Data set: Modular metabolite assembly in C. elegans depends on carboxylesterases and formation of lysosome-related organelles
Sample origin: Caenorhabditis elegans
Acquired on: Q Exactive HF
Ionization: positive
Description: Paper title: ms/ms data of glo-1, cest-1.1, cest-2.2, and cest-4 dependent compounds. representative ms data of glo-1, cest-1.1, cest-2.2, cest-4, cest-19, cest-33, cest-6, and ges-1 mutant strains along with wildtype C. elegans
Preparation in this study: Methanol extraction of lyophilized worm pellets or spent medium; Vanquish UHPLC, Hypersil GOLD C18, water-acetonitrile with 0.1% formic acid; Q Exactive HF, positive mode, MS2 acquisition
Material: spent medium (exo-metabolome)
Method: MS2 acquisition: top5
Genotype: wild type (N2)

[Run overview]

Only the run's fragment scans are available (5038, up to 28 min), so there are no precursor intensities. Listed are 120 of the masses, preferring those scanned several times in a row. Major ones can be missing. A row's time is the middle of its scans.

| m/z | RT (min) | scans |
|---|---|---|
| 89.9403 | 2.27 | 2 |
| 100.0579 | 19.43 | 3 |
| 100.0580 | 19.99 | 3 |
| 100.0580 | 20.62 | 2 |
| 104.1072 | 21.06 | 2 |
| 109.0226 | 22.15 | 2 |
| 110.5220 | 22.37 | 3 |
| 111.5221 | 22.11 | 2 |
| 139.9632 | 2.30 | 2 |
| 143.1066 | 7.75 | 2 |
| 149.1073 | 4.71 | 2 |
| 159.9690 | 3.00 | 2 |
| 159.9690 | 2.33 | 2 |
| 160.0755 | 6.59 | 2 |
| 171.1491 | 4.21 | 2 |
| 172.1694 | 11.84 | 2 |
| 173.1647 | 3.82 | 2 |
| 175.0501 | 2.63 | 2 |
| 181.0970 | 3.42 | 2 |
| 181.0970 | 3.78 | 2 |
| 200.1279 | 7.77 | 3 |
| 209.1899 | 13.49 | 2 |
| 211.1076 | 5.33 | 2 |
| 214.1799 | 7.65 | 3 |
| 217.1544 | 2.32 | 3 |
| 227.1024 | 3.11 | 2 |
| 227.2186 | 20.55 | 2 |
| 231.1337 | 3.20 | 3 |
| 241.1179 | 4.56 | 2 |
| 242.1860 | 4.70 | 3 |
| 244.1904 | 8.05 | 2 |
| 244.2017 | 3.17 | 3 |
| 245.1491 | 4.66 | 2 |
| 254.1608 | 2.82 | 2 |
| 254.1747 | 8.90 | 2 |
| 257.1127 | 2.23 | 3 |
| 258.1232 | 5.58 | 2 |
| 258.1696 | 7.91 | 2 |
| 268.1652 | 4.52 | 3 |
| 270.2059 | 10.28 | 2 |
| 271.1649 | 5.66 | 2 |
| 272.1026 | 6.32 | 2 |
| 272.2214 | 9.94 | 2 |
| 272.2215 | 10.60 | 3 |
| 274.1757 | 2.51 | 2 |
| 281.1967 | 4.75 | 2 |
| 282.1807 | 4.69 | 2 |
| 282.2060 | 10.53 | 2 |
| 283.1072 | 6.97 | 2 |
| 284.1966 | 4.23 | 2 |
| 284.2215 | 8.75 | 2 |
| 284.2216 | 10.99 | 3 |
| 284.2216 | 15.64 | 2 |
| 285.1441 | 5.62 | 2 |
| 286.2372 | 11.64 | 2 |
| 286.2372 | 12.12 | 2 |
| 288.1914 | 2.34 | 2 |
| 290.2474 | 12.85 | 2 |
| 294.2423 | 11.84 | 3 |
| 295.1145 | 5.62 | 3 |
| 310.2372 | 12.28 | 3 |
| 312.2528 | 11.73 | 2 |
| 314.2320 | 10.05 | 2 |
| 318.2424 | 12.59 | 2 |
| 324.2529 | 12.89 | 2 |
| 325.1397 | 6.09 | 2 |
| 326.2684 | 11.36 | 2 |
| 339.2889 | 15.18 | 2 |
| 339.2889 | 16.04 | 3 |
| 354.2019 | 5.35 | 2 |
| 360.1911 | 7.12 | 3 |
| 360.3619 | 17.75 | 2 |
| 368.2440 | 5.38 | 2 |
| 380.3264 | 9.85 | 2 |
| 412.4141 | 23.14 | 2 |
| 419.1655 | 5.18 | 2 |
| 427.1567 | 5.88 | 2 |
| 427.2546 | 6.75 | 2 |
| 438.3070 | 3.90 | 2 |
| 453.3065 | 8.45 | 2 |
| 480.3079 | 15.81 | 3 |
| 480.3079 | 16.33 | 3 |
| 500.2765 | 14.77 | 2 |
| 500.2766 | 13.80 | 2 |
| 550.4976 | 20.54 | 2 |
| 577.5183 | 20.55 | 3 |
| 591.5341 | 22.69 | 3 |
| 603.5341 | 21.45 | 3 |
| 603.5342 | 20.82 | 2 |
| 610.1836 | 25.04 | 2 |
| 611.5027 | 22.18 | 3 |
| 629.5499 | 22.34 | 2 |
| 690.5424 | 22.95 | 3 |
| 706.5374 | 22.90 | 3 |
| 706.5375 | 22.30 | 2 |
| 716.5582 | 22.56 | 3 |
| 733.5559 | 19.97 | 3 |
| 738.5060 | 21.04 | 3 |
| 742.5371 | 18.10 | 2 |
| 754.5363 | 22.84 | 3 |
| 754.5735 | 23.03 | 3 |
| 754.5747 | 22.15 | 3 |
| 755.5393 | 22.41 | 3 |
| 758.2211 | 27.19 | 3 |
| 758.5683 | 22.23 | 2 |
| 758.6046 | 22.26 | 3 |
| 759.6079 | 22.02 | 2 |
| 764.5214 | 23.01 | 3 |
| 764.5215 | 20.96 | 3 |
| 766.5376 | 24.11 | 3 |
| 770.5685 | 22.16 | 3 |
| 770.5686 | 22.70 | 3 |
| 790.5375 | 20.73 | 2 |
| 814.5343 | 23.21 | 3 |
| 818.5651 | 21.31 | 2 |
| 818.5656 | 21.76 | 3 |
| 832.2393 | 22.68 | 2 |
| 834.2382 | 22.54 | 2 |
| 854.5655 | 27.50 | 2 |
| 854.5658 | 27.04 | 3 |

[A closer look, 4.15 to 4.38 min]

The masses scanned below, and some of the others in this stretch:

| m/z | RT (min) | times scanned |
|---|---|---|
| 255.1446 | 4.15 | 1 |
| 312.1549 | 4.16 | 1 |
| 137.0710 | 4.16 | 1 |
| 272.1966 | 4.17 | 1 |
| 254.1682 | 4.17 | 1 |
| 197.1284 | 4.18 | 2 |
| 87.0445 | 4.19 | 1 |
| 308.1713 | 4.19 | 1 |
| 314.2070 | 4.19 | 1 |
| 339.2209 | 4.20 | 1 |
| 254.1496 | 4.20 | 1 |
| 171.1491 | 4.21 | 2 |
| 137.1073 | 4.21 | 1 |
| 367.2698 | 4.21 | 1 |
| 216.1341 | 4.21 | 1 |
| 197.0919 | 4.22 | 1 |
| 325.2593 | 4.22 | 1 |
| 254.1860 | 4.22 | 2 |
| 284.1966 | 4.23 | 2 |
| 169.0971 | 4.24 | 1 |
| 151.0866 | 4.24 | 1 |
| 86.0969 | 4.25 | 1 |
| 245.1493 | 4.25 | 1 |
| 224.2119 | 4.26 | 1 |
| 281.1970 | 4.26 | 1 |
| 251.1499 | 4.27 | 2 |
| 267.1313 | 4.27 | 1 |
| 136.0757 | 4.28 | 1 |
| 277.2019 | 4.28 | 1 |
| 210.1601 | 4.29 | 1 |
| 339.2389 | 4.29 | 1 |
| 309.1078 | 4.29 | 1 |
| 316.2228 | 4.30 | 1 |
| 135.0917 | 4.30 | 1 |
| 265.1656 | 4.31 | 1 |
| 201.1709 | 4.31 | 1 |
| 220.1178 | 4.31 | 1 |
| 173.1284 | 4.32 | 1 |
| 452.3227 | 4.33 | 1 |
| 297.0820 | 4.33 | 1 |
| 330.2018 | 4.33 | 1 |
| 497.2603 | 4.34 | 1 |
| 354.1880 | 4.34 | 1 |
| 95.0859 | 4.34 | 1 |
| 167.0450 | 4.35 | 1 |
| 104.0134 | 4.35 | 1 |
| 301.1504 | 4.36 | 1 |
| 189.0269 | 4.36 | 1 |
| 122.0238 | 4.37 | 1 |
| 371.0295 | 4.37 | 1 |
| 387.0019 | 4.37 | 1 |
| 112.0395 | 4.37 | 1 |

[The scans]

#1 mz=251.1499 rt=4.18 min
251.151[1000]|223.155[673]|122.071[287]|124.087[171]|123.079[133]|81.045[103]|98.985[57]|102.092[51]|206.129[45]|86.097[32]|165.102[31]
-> Neutral losses: CO to 223.155. Ion C12H19N4O2+, likely [M+H]+ of C12H18N4O2; structure open. Class: Diazines.
Ranked candidates for C12H18N4O2 [M+H]+:
  CC(=CCCO)N(C=O)Cc1cnc(C)nc1N: 0.19
  CCC(=O)C(C)N(C=O)Cc1cnc(C)nc1N (in silico): 0.09
  not listed: 0.72

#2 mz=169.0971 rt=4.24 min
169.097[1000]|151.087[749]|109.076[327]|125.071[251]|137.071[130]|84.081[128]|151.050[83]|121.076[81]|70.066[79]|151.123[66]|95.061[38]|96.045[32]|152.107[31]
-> Ion C8H13N2O2+, likely [M+H]+ of C8H12N2O2; structure open.

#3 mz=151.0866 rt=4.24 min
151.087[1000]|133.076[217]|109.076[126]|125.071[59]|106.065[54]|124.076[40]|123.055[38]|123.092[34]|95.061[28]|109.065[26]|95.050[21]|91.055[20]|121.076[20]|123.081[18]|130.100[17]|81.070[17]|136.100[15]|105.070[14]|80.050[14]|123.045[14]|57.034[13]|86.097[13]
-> Elutes with scan 2, and together they fit one molecule, C8H12N2O2, as [M+H]+ there and [M+H-H2O]+ here. The ion is then C8H11N2O+.

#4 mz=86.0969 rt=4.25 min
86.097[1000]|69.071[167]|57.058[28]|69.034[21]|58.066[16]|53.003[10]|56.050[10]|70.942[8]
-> Neutral losses: NH3 to 69.071. Fragments with one fitting formula: 69.071 C5H9+. Formula: undetermined. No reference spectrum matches.

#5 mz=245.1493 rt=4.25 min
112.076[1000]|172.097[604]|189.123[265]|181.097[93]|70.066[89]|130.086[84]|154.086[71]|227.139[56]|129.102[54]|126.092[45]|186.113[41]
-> Ion C11H21N2O4+, likely [M+H]+ of C11H20N2O4; structure open. Class: Carboxylic acids and derivatives.

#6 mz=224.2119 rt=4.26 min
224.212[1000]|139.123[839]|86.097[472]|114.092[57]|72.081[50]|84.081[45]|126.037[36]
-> Ion C13H26N3+, likely [M+H]+ of C13H25N3; structure open.

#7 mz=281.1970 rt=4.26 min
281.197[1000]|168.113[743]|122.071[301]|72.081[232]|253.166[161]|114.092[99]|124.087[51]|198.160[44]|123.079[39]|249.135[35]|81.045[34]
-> Neutral losses: C2H4 to 253.166. Fragments with one fitting formula: 168.113 C8H14N3O+, 124.087 C6H10N3+, 122.071 C6H8N3+, 114.092 C6H12NO+, 72.081 C4H10N+. Candidate ion formulas, none certain: C14H25N4O2+ 0.53. If right, neutral C14H24N4O2, [M+H]+. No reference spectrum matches.

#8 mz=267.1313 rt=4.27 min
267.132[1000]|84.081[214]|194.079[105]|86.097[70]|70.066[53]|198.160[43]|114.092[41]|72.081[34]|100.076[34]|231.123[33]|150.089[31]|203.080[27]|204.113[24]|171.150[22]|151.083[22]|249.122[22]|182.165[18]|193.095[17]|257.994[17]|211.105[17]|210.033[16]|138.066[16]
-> Appears at about the same time as scan 5, and together they fit one molecule, C11H20N2O4, as [M+H]+ there and [M+Na]+ here. The ion is then C11H20N2NaO4+.

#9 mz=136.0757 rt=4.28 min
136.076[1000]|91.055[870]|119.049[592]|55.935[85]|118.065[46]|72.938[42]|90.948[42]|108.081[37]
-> Ion formula C8H10NO+; adduct and structure open.

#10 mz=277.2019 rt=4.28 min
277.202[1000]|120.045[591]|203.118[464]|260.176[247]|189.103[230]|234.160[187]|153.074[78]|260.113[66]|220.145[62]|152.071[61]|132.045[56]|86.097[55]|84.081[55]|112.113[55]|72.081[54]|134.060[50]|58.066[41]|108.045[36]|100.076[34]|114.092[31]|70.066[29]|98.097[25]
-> Ion C15H25N4O+, likely [M+H]+ of C15H24N4O; structure open.

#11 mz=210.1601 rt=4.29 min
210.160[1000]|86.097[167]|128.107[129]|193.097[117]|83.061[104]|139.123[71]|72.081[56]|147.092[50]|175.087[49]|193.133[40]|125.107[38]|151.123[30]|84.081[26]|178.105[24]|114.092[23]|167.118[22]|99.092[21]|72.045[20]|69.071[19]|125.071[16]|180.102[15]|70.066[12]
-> Ion C11H20N3O+, likely [M+H]+ of C11H19N3O; structure open.
Ranked candidates for C11H19N3O [M+H]+:
  N-[5-(1H-pyrrol-2-ylamino)pentyl]acetamide, CC(=O)NCCCCCNc1ccc[nH]1: 0.18
  not listed: 0.82

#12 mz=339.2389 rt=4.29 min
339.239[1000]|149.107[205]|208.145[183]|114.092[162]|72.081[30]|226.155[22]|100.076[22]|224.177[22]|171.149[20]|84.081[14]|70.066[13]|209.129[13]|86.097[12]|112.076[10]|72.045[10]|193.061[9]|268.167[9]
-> Fragments with one fitting formula: 171.149 C9H19N2O+, 149.107 C9H13N2+, 114.092 C6H12NO+, 100.076 C5H10NO+, 72.081 C4H10N+. Candidate ion formulas, none certain: C17H31N4O3+ 0.75. If right, neutral C17H30N4O3, [M+H]+. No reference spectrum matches.

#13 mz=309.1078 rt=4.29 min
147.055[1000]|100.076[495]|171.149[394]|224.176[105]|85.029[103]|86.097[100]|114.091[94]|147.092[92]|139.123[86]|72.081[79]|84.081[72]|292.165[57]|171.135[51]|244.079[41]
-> Neutral losses: C6H10O5 to 147.055. Tentatively 2-(hydroxymethyl)-6-phthalazin-1-yloxyoxane-3,4,5-triol, OCC1OC(Oc2nncc3ccccc23)C(O)C(O)C1O or a related isomer (C14H16N2O6, [M+H]+).
Ranked candidates for C14H16N2O6 [M+H]+:
  2-(hydroxymethyl)-6-phthalazin-1-yloxyoxane-3,4,5-triol, OCC1OC(Oc2nncc3ccccc23)C(O)C(O)C1O: 0.34
  not listed: 0.66

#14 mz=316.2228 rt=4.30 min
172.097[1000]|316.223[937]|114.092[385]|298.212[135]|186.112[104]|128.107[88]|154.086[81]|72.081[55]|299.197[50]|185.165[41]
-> Ion C15H30N3O4+, likely [M+H]+ of C15H29N3O4; structure open.
Ranked candidates for C15H29N3O4 [M+H]+:
  CCC(=O)NCCCCNCCCNC(=O)CCCC(=O)O (in silico): 0.13
  not listed: 0.87

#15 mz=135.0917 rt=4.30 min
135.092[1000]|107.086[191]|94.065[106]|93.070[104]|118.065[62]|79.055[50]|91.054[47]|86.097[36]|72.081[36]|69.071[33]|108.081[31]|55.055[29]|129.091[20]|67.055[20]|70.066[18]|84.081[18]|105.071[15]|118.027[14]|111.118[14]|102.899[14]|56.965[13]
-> Neutral losses: NH3 to 118.065, HCN to 108.081. Ion formula C8H11N2+; adduct and structure open.

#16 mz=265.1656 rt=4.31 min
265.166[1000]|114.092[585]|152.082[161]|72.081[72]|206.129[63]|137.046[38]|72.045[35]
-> Tentative composition C13H21N4O2+.

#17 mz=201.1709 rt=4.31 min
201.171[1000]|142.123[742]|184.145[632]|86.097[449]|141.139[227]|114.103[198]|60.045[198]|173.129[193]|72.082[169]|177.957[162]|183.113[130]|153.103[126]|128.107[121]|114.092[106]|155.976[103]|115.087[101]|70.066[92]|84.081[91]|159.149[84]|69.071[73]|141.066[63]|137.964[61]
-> Ion C9H21N4O+, likely [M+H]+ of C9H20N4O; structure open. Class: Carboxylic acids and derivatives.
Ranked candidates for C9H20N4O [M+H]+:
  N-[4-(diaminomethylideneamino)butyl]butanamide, CCCC(=O)NCCCCNC(=N)N: 0.20
  not listed: 0.80

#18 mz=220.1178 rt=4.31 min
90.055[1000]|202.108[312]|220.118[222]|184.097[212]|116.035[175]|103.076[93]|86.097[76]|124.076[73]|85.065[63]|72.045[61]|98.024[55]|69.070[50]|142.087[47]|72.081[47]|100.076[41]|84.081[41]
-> Ion C9H18NO5+, likely [M+H]+ of C9H17NO5; structure open.
Ranked candidates for C9H17NO5 [M+H]+:
  pantothenic acid, CC(C)(CO)C(O)C(=O)NCCC(=O)O: 0.43
  not listed: 0.57

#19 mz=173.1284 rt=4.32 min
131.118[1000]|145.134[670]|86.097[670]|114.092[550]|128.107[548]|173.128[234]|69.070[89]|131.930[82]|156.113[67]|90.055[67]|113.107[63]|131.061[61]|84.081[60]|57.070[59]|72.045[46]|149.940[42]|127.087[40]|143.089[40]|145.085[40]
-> Ion formula C8H17N2O2+; adduct and structure open. Class: Carboxylic acids and derivatives.

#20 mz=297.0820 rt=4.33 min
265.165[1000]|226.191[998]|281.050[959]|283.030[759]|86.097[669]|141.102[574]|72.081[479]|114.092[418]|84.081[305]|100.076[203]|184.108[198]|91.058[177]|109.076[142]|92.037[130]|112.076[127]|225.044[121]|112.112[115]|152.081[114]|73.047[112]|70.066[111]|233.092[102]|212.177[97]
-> Fragments with one fitting formula: 109.076 C6H9N2+, 100.076 C5H10NO+, 86.097 C5H12N+, 84.081 C5H10N+, 72.081 C4H10N+. Possible markers: 86.097 (leucine or isoleucine immonium), 84.081 (lysine or pipecolate immonium). Formula: undetermined. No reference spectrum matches.

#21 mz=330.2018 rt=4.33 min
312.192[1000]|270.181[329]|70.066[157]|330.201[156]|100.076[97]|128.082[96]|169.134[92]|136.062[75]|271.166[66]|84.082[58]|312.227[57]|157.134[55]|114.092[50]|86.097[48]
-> Ion formula C15H28N3O5+; adduct and structure open.

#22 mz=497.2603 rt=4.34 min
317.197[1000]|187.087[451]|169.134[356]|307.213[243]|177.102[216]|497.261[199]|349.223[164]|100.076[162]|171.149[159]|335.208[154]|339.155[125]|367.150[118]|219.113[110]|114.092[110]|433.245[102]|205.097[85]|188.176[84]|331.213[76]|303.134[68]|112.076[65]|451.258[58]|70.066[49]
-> Tentative composition C23H37N4O8+.

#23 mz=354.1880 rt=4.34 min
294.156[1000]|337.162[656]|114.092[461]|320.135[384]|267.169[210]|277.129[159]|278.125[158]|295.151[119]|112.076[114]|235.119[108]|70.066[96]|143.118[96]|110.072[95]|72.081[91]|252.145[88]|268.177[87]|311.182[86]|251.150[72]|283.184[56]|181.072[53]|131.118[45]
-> Neutral losses: NH3 to 337.162. Fragments with one fitting formula: 143.118 C7H15N2O+, 114.092 C6H12NO+, 112.076 C6H10NO+, 110.072 C5H8N3+, 70.066 C4H8N+. Candidate ion formulas, none certain: C14H32N3O3S2+ 0.87. If right, neutral C14H31N3O3S2, [M+H]+. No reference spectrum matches.

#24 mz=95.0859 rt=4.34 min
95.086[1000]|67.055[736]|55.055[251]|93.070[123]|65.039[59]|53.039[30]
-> Ion formula C7H11+; adduct and structure open.
Ranked candidates for C7H12O [M+H-H2O]+:
  2E,4Z-Heptadien-1-ol, CCC=CC=CCO: 0.13
  not listed: 0.87

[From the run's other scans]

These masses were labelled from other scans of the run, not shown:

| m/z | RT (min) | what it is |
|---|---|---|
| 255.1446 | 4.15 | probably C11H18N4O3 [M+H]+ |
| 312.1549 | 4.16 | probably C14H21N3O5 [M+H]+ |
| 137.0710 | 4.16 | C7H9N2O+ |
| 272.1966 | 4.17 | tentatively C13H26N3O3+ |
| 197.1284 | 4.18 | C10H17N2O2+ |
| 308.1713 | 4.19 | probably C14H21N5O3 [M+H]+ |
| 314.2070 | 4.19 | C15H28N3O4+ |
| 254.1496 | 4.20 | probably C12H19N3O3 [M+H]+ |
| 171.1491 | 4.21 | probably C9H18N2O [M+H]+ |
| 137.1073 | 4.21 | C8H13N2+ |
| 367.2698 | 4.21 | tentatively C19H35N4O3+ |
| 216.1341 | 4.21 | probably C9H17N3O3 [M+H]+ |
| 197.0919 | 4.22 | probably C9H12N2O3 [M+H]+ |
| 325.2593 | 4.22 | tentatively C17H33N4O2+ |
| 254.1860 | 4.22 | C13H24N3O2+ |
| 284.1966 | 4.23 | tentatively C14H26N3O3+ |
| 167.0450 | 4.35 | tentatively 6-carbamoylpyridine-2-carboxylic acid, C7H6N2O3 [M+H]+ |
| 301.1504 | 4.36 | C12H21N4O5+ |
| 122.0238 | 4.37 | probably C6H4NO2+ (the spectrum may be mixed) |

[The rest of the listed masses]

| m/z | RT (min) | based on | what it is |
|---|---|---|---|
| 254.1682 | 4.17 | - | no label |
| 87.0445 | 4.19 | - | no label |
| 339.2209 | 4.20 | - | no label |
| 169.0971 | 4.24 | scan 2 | probably C8H12N2O2 [M+H]+ |
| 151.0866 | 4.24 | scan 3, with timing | probably [M+H-H2O]+ of the molecule that gives 169.0971 (C8H12N2O2) |
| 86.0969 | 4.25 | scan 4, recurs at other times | no label (perhaps background, or a peak's tail) |
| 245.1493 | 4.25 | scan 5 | probably C11H20N2O4 [M+H]+ |
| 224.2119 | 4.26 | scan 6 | probably C13H25N3 [M+H]+ |
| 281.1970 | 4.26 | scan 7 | no label |
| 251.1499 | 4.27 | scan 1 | probably C12H18N4O2 [M+H]+ |
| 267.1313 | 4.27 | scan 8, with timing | probably [M+Na]+ of the molecule that gives 245.1493 (C11H20N2O4) |
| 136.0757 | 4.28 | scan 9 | C8H10NO+ |
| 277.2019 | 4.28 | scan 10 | probably C15H24N4O [M+H]+ |
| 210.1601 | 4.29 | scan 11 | probably C11H19N3O [M+H]+ |
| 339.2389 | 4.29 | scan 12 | no label |
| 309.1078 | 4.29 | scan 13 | tentatively 2-(hydroxymethyl)-6-phthalazin-1-yloxyoxane-3,4,5-triol or an isomer, C14H16N2O6 [M+H]+ |
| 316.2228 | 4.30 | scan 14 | probably C15H29N3O4 [M+H]+ |
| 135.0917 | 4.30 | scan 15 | C8H11N2+ |
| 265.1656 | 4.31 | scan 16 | tentatively C13H21N4O2+ |
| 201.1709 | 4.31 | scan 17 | probably C9H20N4O [M+H]+ |
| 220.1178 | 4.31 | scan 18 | probably C9H17NO5 [M+H]+ |
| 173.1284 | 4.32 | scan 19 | C8H17N2O2+ |
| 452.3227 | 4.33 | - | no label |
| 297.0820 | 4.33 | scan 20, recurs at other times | no label (perhaps background, or a peak's tail) |
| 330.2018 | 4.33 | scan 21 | C15H28N3O5+ |
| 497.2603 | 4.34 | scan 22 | tentatively C23H37N4O8+ |
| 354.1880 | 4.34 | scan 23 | no label |
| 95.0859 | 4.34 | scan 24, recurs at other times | C7H11+ (perhaps background, or a peak's tail) |
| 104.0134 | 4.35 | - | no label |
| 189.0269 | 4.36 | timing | probably [M+Na]+ of the molecule that gives 167.0450 (tentatively 6-carbamoylpyridine-2-carboxylic acid) |
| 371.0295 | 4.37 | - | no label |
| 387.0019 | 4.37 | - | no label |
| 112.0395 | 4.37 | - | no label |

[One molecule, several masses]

- At 4.24 min, 2 masses probably come from one molecule, C8H12N2O2: 169.0971 [M+H]+ and 151.0866 [M+H-H2O]+.
- At 4.25 min, 2 masses probably come from one molecule, C11H20N2O4: 245.1493 [M+H]+ and 267.1313 [M+Na]+.
- At 4.35 min, 2 masses probably come from one molecule, tentatively 6-carbamoylpyridine-2-carboxylic acid (C7H6N2O3): 167.0450 [M+H]+ and 189.0269 [M+Na]+.